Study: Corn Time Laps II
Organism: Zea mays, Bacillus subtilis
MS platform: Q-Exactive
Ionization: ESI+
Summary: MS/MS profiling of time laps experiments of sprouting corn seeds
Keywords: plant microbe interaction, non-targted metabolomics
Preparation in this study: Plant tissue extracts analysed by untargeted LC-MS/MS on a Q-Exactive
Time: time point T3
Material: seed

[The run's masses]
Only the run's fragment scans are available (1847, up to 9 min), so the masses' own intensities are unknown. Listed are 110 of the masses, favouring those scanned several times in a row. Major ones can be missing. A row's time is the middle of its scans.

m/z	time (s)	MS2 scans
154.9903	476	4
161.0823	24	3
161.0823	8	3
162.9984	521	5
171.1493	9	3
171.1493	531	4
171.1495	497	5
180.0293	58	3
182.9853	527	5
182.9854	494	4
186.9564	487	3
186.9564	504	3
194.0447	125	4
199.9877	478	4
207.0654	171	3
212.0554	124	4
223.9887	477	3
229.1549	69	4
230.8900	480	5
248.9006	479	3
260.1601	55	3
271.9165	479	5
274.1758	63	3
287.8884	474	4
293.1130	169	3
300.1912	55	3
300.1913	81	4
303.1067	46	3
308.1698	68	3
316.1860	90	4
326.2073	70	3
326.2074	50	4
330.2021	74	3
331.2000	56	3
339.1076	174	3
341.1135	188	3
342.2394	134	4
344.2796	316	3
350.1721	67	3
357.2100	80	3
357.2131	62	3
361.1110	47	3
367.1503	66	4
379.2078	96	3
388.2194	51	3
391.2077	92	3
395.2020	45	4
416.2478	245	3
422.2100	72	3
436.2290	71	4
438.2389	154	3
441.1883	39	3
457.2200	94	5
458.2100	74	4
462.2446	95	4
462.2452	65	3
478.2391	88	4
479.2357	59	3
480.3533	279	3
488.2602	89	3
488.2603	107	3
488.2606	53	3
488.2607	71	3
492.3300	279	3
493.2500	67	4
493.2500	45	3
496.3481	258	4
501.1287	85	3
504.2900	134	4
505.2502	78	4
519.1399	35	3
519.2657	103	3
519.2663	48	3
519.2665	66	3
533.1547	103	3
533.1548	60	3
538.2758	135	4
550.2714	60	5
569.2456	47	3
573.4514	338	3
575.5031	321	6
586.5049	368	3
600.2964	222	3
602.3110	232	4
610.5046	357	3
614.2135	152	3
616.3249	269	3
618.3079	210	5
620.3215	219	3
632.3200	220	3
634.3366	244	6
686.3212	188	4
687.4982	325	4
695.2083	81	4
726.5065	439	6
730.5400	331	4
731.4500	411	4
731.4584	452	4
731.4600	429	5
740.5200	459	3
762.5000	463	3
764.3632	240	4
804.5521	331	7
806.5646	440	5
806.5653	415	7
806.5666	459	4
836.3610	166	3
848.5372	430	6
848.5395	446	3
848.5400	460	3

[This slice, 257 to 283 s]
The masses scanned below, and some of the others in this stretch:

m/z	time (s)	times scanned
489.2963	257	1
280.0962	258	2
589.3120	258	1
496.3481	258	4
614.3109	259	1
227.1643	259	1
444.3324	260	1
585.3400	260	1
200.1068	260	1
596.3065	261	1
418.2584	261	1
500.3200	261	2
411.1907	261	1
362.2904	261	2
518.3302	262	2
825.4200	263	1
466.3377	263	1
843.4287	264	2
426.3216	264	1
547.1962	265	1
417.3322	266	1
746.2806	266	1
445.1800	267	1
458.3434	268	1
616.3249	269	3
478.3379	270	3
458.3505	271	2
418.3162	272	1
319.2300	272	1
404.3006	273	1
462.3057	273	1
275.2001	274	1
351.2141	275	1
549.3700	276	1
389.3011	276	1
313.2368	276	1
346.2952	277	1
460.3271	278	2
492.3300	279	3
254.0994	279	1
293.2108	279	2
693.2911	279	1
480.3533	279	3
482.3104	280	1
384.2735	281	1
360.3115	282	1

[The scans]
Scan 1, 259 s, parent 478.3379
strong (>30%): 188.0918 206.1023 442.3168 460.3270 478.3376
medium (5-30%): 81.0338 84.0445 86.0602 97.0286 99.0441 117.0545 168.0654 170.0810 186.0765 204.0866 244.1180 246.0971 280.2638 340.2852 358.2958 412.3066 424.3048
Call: Likely formula C24H47NO8 ([M+H]+, ion C24H48NO8+).
Fragment ions:
  m/z 81.0338 C5H5O+
  m/z 84.0445 C4H6NO+
  m/z 86.0602 C4H8NO+
  m/z 97.0286 C5H5O2+
  m/z 99.0441 C5H7O2+
  m/z 117.0545 C5H9O3+
  m/z 168.0654 C8H10NO3+
  m/z 170.0810 C8H12NO3+
  m/z 186.0765 C8H12NO4+
  m/z 188.0918 C8H14NO4+
  m/z 204.0866 C8H14NO5+
  m/z 206.1023 C8H16NO5+
  m/z 244.1180 C11H18NO5+
  m/z 246.0971 C10H16NO6+
  m/z 280.2638 C18H34NO+ loss of C6H14O7
  m/z 340.2852 C20H38NO3+ loss of C4H10O5
  m/z 358.2958 C20H40NO4+ loss of C4H8O4
  m/z 412.3066 C23H42NO5+
  m/z 424.3048 C24H42NO5+ loss of 3 H2O
  m/z 442.3168 C24H44NO6+ loss of 2 H2O
  m/z 460.3270 C24H46NO7+ loss of H2O
  m/z 478.3376 C24H48NO8+ precursor

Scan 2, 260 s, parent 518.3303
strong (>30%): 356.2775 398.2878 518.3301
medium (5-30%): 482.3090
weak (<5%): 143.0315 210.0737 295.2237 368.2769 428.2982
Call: Likely formula C24H49NO9 ([M+Na]+, ion C24H49NNaO9+). This ion alone may not settle the call.
Fragment ions:
  m/z 143.0315 C4H8NaO4+
  m/z 356.2775 C18H39NNaO4+ loss of C6H10O5
  m/z 398.2878 C20H41NNaO5+ loss of C4H8O4
  m/z 428.2982 C21H43NNaO6+ loss of C3H6O3
  m/z 518.3301 C24H49NNaO9+ precursor

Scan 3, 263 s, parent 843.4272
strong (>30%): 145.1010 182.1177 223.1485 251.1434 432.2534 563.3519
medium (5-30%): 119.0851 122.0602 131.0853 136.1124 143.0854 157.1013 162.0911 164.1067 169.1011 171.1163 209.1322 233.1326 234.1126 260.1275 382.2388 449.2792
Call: Best ion formula, uncertain: C44H63N2O14+.
Fragment ions:
  m/z 119.0851 C9H11+
  m/z 122.0602 C7H8NO+
  m/z 131.0853 C10H11+
  m/z 136.1124 C9H14N+
  m/z 143.0854 C11H11+
  m/z 145.1010 C11H13+
  m/z 157.1013 C12H13+
  m/z 162.0911 C10H12NO+
  m/z 164.1067 C10H14NO+
  m/z 169.1011 C13H13+
  m/z 171.1163 C13H15+
  m/z 182.1177 C10H16NO2+
  m/z 209.1322 C16H17+
  m/z 223.1485 C17H19+
  m/z 233.1326 C18H17+
  m/z 234.1126 C13H16NO3+
  m/z 251.1434 C18H19O+
  m/z 260.1275 C15H18NO3+
  m/z 382.2388 C24H32NO3+
  m/z 432.2534 C28H34NO3+
  m/z 449.2792 C28H37N2O3+
  m/z 563.3519 C27H51N2O10+

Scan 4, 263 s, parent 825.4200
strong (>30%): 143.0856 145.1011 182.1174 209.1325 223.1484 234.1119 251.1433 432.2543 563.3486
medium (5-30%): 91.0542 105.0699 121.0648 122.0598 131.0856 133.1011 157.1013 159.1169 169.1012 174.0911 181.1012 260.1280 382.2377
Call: By mass alone: 169.1012 C13H13+, 159.1169 C12H15+, 157.1013 C12H13+, 145.1011 C11H13+, 143.0856 C11H11+, 133.1011 C10H13+, 131.0856 C10H11+, 121.0648 C8H9O+, 105.0699 C8H9+, 91.0542 C7H7+.

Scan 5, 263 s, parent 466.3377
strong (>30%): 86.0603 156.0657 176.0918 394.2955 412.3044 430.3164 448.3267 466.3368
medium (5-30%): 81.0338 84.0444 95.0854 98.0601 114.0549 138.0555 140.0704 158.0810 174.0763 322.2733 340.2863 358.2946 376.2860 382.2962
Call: Likely formula C23H47NO8 ([M+H]+, ion C23H48NO8+).
Fragment ions:
  m/z 81.0338 C5H5O+
  m/z 84.0444 C4H6NO+
  m/z 86.0603 C4H8NO+
  m/z 95.0854 C7H11+
  m/z 98.0601 C5H8NO+
  m/z 114.0549 C5H8NO2+
  m/z 138.0555 C7H8NO2+
  m/z 140.0704 C7H10NO2+
  m/z 156.0657 C7H10NO3+
  m/z 158.0810 C7H12NO3+
  m/z 174.0763 C7H12NO4+
  m/z 176.0918 C7H14NO4+
  m/z 322.2733 C20H36NO2+
  m/z 340.2863 C20H38NO3+
  m/z 358.2946 C20H40NO4+ loss of C3H8O4
  m/z 376.2860 C23H38NO3+
  m/z 382.2962 C22H40NO4+
  m/z 394.2955 C23H40NO4+
  m/z 412.3044 C23H42NO5+ loss of 3 H2O
  m/z 430.3164 C23H44NO6+ loss of 2 H2O
  m/z 448.3267 C23H46NO7+ loss of H2O
  m/z 466.3368 C23H48NO8+ precursor

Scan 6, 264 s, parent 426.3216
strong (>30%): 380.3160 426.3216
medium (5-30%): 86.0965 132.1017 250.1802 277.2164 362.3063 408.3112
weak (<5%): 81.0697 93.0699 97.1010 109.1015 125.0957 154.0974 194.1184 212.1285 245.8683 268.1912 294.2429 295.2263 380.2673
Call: The ion is C24H44NO5+.
Fragment ions:
  m/z 86.0965 C5H12N+
  m/z 132.1017 C6H14NO2+
  m/z 250.1802 C15H24NO2+ loss of C9H20O3
  m/z 277.2164 C18H29O2+ loss of C6H15NO3
  m/z 362.3063 C23H40NO2+ loss of CH2O2 + H2O
  m/z 380.3160 C23H42NO3+ loss of CH2O2
  m/z 408.3112 C24H42NO4+ loss of H2O
  m/z 426.3216 C24H44NO5+ precursor

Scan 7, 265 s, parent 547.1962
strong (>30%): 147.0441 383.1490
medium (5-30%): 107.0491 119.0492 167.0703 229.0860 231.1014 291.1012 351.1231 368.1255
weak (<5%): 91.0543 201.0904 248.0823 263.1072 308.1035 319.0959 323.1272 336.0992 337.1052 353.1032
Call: Likely formula C31H30O9 ([M+H]+, ion C31H31O9+).
Fragment ions:
  m/z 91.0543 C7H7+
  m/z 107.0491 C7H7O+
  m/z 119.0492 C8H7O+
  m/z 147.0441 C9H7O2+
  m/z 167.0703 C9H11O3+
  m/z 229.0860 C14H13O3+
  m/z 231.1014 C14H15O3+
  m/z 291.1012 C19H15O3+
  m/z 323.1272 C20H19O4+
  m/z 351.1231 C21H19O5+ loss of C10H12O4
  m/z 383.1490 C22H23O6+ loss of C9H8O3

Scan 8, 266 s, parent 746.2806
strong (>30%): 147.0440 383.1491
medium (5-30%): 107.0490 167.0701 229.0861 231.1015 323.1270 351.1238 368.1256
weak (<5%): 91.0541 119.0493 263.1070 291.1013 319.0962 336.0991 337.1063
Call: Likely formula C40H40O13 ([M+NH4]+, ion C40H44NO13+).
Fragment ions:
  m/z 107.0490 C7H7O+
  m/z 147.0440 C9H7O2+
  m/z 167.0701 C9H11O3+
  m/z 229.0861 C14H13O3+
  m/z 231.1015 C14H15O3+
  m/z 291.1013 C19H15O3+
  m/z 323.1270 C20H19O4+
  m/z 351.1238 C21H19O5+
  m/z 383.1491 C22H23O6+

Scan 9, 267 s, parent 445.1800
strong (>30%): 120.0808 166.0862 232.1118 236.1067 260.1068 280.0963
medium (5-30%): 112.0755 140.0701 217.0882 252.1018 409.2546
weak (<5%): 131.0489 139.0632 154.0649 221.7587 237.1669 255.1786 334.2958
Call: By mass alone: 120.0808 C8H10N+. Ranked ion formulas (unconfirmed): C23H29N2O5S+, score 0.14.

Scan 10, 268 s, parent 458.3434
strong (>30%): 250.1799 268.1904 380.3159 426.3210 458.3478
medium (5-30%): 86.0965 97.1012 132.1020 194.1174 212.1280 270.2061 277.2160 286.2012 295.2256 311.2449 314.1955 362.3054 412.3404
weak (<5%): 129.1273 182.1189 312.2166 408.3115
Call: By mass alone: 132.1020 C6H14NO2+, 97.1012 C7H13+, 86.0965 C5H12N+.

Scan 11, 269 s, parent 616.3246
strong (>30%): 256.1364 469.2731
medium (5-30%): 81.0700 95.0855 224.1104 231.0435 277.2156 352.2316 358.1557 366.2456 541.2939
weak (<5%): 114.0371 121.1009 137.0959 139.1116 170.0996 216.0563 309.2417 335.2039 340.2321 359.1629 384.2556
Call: Best ion formula, uncertain: C29H50N3O9S+. This scan alone may not settle the call.
Fragment ions:
  m/z 81.0700 C6H9+
  m/z 95.0855 C7H11+
  m/z 224.1104 C12H18NOS+
  m/z 256.1364 C13H22NO2S+
  m/z 277.2156 C18H29O2+
  m/z 358.1557 C16H26N2O5S+•
  m/z 366.2456 C21H36NO2S+
  m/z 384.2556 C21H38NO3S+
  m/z 469.2731 C24H41N2O5S+ loss of C5H9NO4
  m/z 541.2939 C27H45N2O7S+ loss of C2H5NO2

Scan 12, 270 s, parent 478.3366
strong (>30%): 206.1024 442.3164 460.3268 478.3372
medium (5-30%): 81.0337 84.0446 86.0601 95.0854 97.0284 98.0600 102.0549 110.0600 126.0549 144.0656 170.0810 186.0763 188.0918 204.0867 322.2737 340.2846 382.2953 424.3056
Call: The ion is C24H48NO8+.
Fragment ions:
  m/z 81.0337 C5H5O+
  m/z 84.0446 C4H6NO+
  m/z 86.0601 C4H8NO+
  m/z 95.0854 C7H11+
  m/z 97.0284 C5H5O2+
  m/z 98.0600 C5H8NO+
  m/z 102.0549 C4H8NO2+
  m/z 110.0600 C6H8NO+
  m/z 126.0549 C6H8NO2+
  m/z 144.0656 C6H10NO3+
  m/z 170.0810 C8H12NO3+
  m/z 186.0763 C8H12NO4+
  m/z 188.0918 C8H14NO4+
  m/z 204.0867 C8H14NO5+
  m/z 206.1024 C8H16NO5+
  m/z 340.2846 C20H38NO3+ loss of C4H10O5
  m/z 382.2953 C22H40NO4+
  m/z 424.3056 C24H42NO5+ loss of 3 H2O
  m/z 442.3164 C24H44NO6+ loss of 2 H2O
  m/z 460.3268 C24H46NO7+ loss of H2O
  m/z 478.3372 C24H48NO8+ precursor

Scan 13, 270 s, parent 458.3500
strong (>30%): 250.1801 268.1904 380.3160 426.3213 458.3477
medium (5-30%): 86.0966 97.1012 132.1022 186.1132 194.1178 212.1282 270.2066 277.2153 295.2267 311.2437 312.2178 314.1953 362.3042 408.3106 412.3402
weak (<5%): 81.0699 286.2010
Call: By mass alone: 132.1022 C6H14NO2+, 97.1012 C7H13+, 86.0966 C5H12N+, 81.0699 C6H9+.

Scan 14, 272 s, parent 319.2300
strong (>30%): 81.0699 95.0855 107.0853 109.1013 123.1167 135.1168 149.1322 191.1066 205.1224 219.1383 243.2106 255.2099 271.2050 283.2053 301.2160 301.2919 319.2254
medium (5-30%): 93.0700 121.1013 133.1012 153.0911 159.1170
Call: By mass alone: 109.1013 C8H13+, 107.0853 C8H11+, 95.0855 C7H11+, 93.0700 C7H9+, 81.0699 C6H9+.

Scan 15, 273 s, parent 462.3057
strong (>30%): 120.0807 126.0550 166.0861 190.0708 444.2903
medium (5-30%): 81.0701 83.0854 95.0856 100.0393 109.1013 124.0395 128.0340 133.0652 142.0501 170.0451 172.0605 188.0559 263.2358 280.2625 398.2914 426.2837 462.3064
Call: Losses from the precursor: CH2O2 + H2O to 398.2914. By mass alone: 142.0501 C6H8NO3+, 128.0340 C5H6NO3+, 126.0550 C6H8NO2+, 124.0395 C6H6NO2+, 120.0807 C8H10N+, 109.1013 C8H13+, 100.0393 C4H6NO2+, 95.0856 C7H11+, 83.0854 C6H11+, 81.0701 C6H9+.

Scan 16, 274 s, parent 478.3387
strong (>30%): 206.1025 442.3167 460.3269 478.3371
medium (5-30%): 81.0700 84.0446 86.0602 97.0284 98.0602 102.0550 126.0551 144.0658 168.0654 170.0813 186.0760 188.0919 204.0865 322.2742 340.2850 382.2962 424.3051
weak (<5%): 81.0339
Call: Likely formula C24H47NO8 ([M+H]+, ion C24H48NO8+).
Fragment ions:
  m/z 81.0339 C5H5O+
  m/z 81.0700 C6H9+
  m/z 84.0446 C4H6NO+
  m/z 86.0602 C4H8NO+
  m/z 97.0284 C5H5O2+
  m/z 98.0602 C5H8NO+
  m/z 102.0550 C4H8NO2+
  m/z 126.0551 C6H8NO2+
  m/z 144.0658 C6H10NO3+
  m/z 168.0654 C8H10NO3+
  m/z 170.0813 C8H12NO3+
  m/z 186.0760 C8H12NO4+
  m/z 188.0919 C8H14NO4+
  m/z 204.0865 C8H14NO5+
  m/z 206.1025 C8H16NO5+
  m/z 340.2850 C20H38NO3+ loss of C4H10O5
  m/z 382.2962 C22H40NO4+
  m/z 424.3051 C24H42NO5+ loss of 3 H2O
  m/z 442.3167 C24H44NO6+ loss of 2 H2O
  m/z 460.3269 C24H46NO7+ loss of H2O
  m/z 478.3371 C24H48NO8+ precursor

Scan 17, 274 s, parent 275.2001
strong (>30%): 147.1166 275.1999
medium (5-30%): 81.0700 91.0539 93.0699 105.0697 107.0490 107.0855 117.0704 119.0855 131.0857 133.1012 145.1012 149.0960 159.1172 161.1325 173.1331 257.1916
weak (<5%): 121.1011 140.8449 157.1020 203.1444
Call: The ion is C18H27O2+. Class: Fatty Acyls.
Fragment ions:
  m/z 81.0700 C6H9+ loss of C12H18O2
  m/z 91.0539 C7H7+ loss of C11H20O2
  m/z 93.0699 C7H9+ loss of C11H18O2
  m/z 105.0697 C8H9+ loss of C10H18O2
  m/z 107.0490 C7H7O+ loss of C11H20O
  m/z 107.0855 C8H11+ loss of C10H16O2
  m/z 117.0704 C9H9+ loss of C9H18O2
  m/z 119.0855 C9H11+ loss of C9H16O2
  m/z 121.1011 C9H13+ loss of C9H14O2
  m/z 131.0857 C10H11+ loss of C8H16O2
  m/z 133.1012 C10H13+ loss of C8H14O2
  m/z 145.1012 C11H13+ loss of C7H14O2
  m/z 147.1166 C11H15+ loss of C7H12O2
  m/z 149.0960 C10H13O+ loss of C8H14O
  m/z 157.1020 C12H13+ loss of C6H14O2
  m/z 159.1172 C12H15+ loss of C6H12O2
  m/z 161.1325 C12H17+ loss of C6H10O2
  m/z 173.1331 C13H17+ loss of C5H10O2
  m/z 275.1999 C18H27O2+ precursor

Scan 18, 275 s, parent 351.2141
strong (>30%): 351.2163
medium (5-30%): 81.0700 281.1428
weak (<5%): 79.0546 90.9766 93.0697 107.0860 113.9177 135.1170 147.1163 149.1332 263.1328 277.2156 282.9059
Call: By mass alone: 149.1332 C11H17+, 147.1163 C11H15+, 135.1170 C10H15+, 107.0860 C8H11+, 93.0697 C7H9+, 81.0700 C6H9+, 79.0546 C6H7+.

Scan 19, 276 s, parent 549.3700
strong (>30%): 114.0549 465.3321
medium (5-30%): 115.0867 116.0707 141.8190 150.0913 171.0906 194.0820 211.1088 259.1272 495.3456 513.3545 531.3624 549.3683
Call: By mass alone: 116.0707 C5H10NO2+, 115.0867 C5H11N2O+, 114.0549 C5H8NO2+.

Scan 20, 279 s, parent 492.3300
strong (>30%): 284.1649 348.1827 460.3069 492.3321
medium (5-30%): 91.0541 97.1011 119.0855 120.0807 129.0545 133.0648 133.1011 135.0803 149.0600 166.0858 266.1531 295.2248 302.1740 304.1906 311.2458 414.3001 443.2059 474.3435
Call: Best ion formula, uncertain: C28H46NO6+.
Fragment ions:
  m/z 91.0541 C7H7+
  m/z 97.1011 C7H13+
  m/z 119.0855 C9H11+
  m/z 120.0807 C8H10N+
  m/z 129.0545 C6H9O3+
  m/z 133.0648 C9H9O+
  m/z 133.1011 C10H13+
  m/z 135.0803 C9H11O+
  m/z 149.0600 C9H9O2+
  m/z 166.0858 C9H12NO2+
  m/z 266.1531 C18H20NO+
  m/z 302.1740 C18H24NO3+ loss of C10H22O3
  m/z 304.1906 C18H26NO3+ loss of C10H20O3
  m/z 414.3001 C26H40NO3+ loss of C2H6O3
  m/z 460.3069 C27H42NO5+ loss of CH4O
  m/z 492.3321 C28H46NO6+ precursor

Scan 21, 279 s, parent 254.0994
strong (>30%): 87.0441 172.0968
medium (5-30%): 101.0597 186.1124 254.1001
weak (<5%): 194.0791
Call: [M+Na]+ of C10H17NO5; best candidate, uncertain: 2-[acetyl(2-acetyloxyethyl)amino]ethyl acetate, CC(=O)OCCN(CCOC(C)=O)C(C)=O. Class: Carboxylic acids and derivatives.
Fragment ions:
  m/z 87.0441 C4H7O2+ loss of C6H10NNaO3
  m/z 101.0597 C5H9O2+ loss of C5H8NNaO3
  m/z 172.0968 C8H14NO3+ loss of C2H3NaO2
  m/z 186.1124 C9H16NO3+ loss of CHNaO2
  m/z 194.0791 C8H13NNaO3+ loss of C2H4O2
  m/z 254.1001 C10H17NNaO5+ precursor
Ranked candidates for C10H17NO5 [M+Na]+:
  65% 2-[acetyl(2-acetyloxyethyl)amino]ethyl acetate, CC(=O)OCCN(CCOC(C)=O)C(C)=O
  35% none of these

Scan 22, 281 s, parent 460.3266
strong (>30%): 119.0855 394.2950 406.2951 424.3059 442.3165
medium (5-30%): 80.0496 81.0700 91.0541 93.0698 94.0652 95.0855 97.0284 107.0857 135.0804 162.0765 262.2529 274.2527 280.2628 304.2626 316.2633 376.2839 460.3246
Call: The ion is C24H46NO7+.
Fragment ions:
  m/z 80.0496 C5H6N+
  m/z 81.0700 C6H9+
  m/z 91.0541 C7H7+
  m/z 93.0698 C7H9+
  m/z 94.0652 C6H8N+
  m/z 95.0855 C7H11+
  m/z 97.0284 C5H5O2+
  m/z 107.0857 C8H11+
  m/z 119.0855 C9H11+
  m/z 135.0804 C9H11O+
  m/z 162.0765 C6H12NO4+
  m/z 262.2529 C18H32N+ loss of C6H14O7
  m/z 280.2628 C18H34NO+ loss of C6H12O6
  m/z 316.2633 C21H34NO+
  m/z 376.2839 C23H38NO3+
  m/z 394.2950 C23H40NO4+
  m/z 406.2951 C24H40NO4+ loss of 3 H2O
  m/z 424.3059 C24H42NO5+ loss of 2 H2O
  m/z 442.3165 C24H44NO6+ loss of H2O
  m/z 460.3246 C24H46NO7+ precursor

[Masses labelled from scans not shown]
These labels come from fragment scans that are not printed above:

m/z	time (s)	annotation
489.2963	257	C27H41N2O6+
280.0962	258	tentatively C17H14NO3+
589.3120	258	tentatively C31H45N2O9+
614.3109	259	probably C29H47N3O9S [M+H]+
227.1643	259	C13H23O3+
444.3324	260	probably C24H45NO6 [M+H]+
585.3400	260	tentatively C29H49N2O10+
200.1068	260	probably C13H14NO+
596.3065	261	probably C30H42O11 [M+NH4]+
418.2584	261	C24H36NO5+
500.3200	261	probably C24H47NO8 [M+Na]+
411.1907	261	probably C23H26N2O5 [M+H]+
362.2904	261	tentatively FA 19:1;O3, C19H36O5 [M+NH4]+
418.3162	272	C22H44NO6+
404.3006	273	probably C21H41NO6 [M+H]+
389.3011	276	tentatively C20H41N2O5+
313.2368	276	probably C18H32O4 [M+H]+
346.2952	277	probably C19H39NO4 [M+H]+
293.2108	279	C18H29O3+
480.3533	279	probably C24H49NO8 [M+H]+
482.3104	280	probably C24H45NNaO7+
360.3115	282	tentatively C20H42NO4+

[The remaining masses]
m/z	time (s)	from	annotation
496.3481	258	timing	probably [M+H]+ of the molecule that gives 518.3302 (C24H49NO9)
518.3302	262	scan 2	probably C24H49NO9 [M+Na]+
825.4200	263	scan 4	unknown
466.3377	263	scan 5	probably C23H47NO8 [M+H]+
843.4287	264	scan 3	tentatively C44H63N2O14+
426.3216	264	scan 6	C24H44NO5+
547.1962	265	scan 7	probably C31H30O9 [M+H]+
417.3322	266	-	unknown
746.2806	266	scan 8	probably C40H40O13 [M+NH4]+
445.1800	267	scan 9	unknown
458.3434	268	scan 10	unknown
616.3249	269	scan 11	tentatively C29H50N3O9S+
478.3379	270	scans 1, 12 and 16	probably C24H47NO8 [M+H]+
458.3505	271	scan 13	unknown
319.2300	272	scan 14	unknown
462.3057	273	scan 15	unknown
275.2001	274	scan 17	C18H27O2+
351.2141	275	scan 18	unknown
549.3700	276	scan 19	unknown
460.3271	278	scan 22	C24H46NO7+
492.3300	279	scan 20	tentatively C28H46NO6+
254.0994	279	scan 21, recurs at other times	tentatively 2-[acetyl(2-acetyloxyethyl)amino]ethyl acetate, C10H17NO5 [M+Na]+, usually a lab contaminant (perhaps background, or a peak's tail)
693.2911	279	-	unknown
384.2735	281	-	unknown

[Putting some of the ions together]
- At 262 s, 2 masses probably come from one molecule, C24H49NO9: 518.3302 [M+Na]+ and 496.3481 [M+H]+.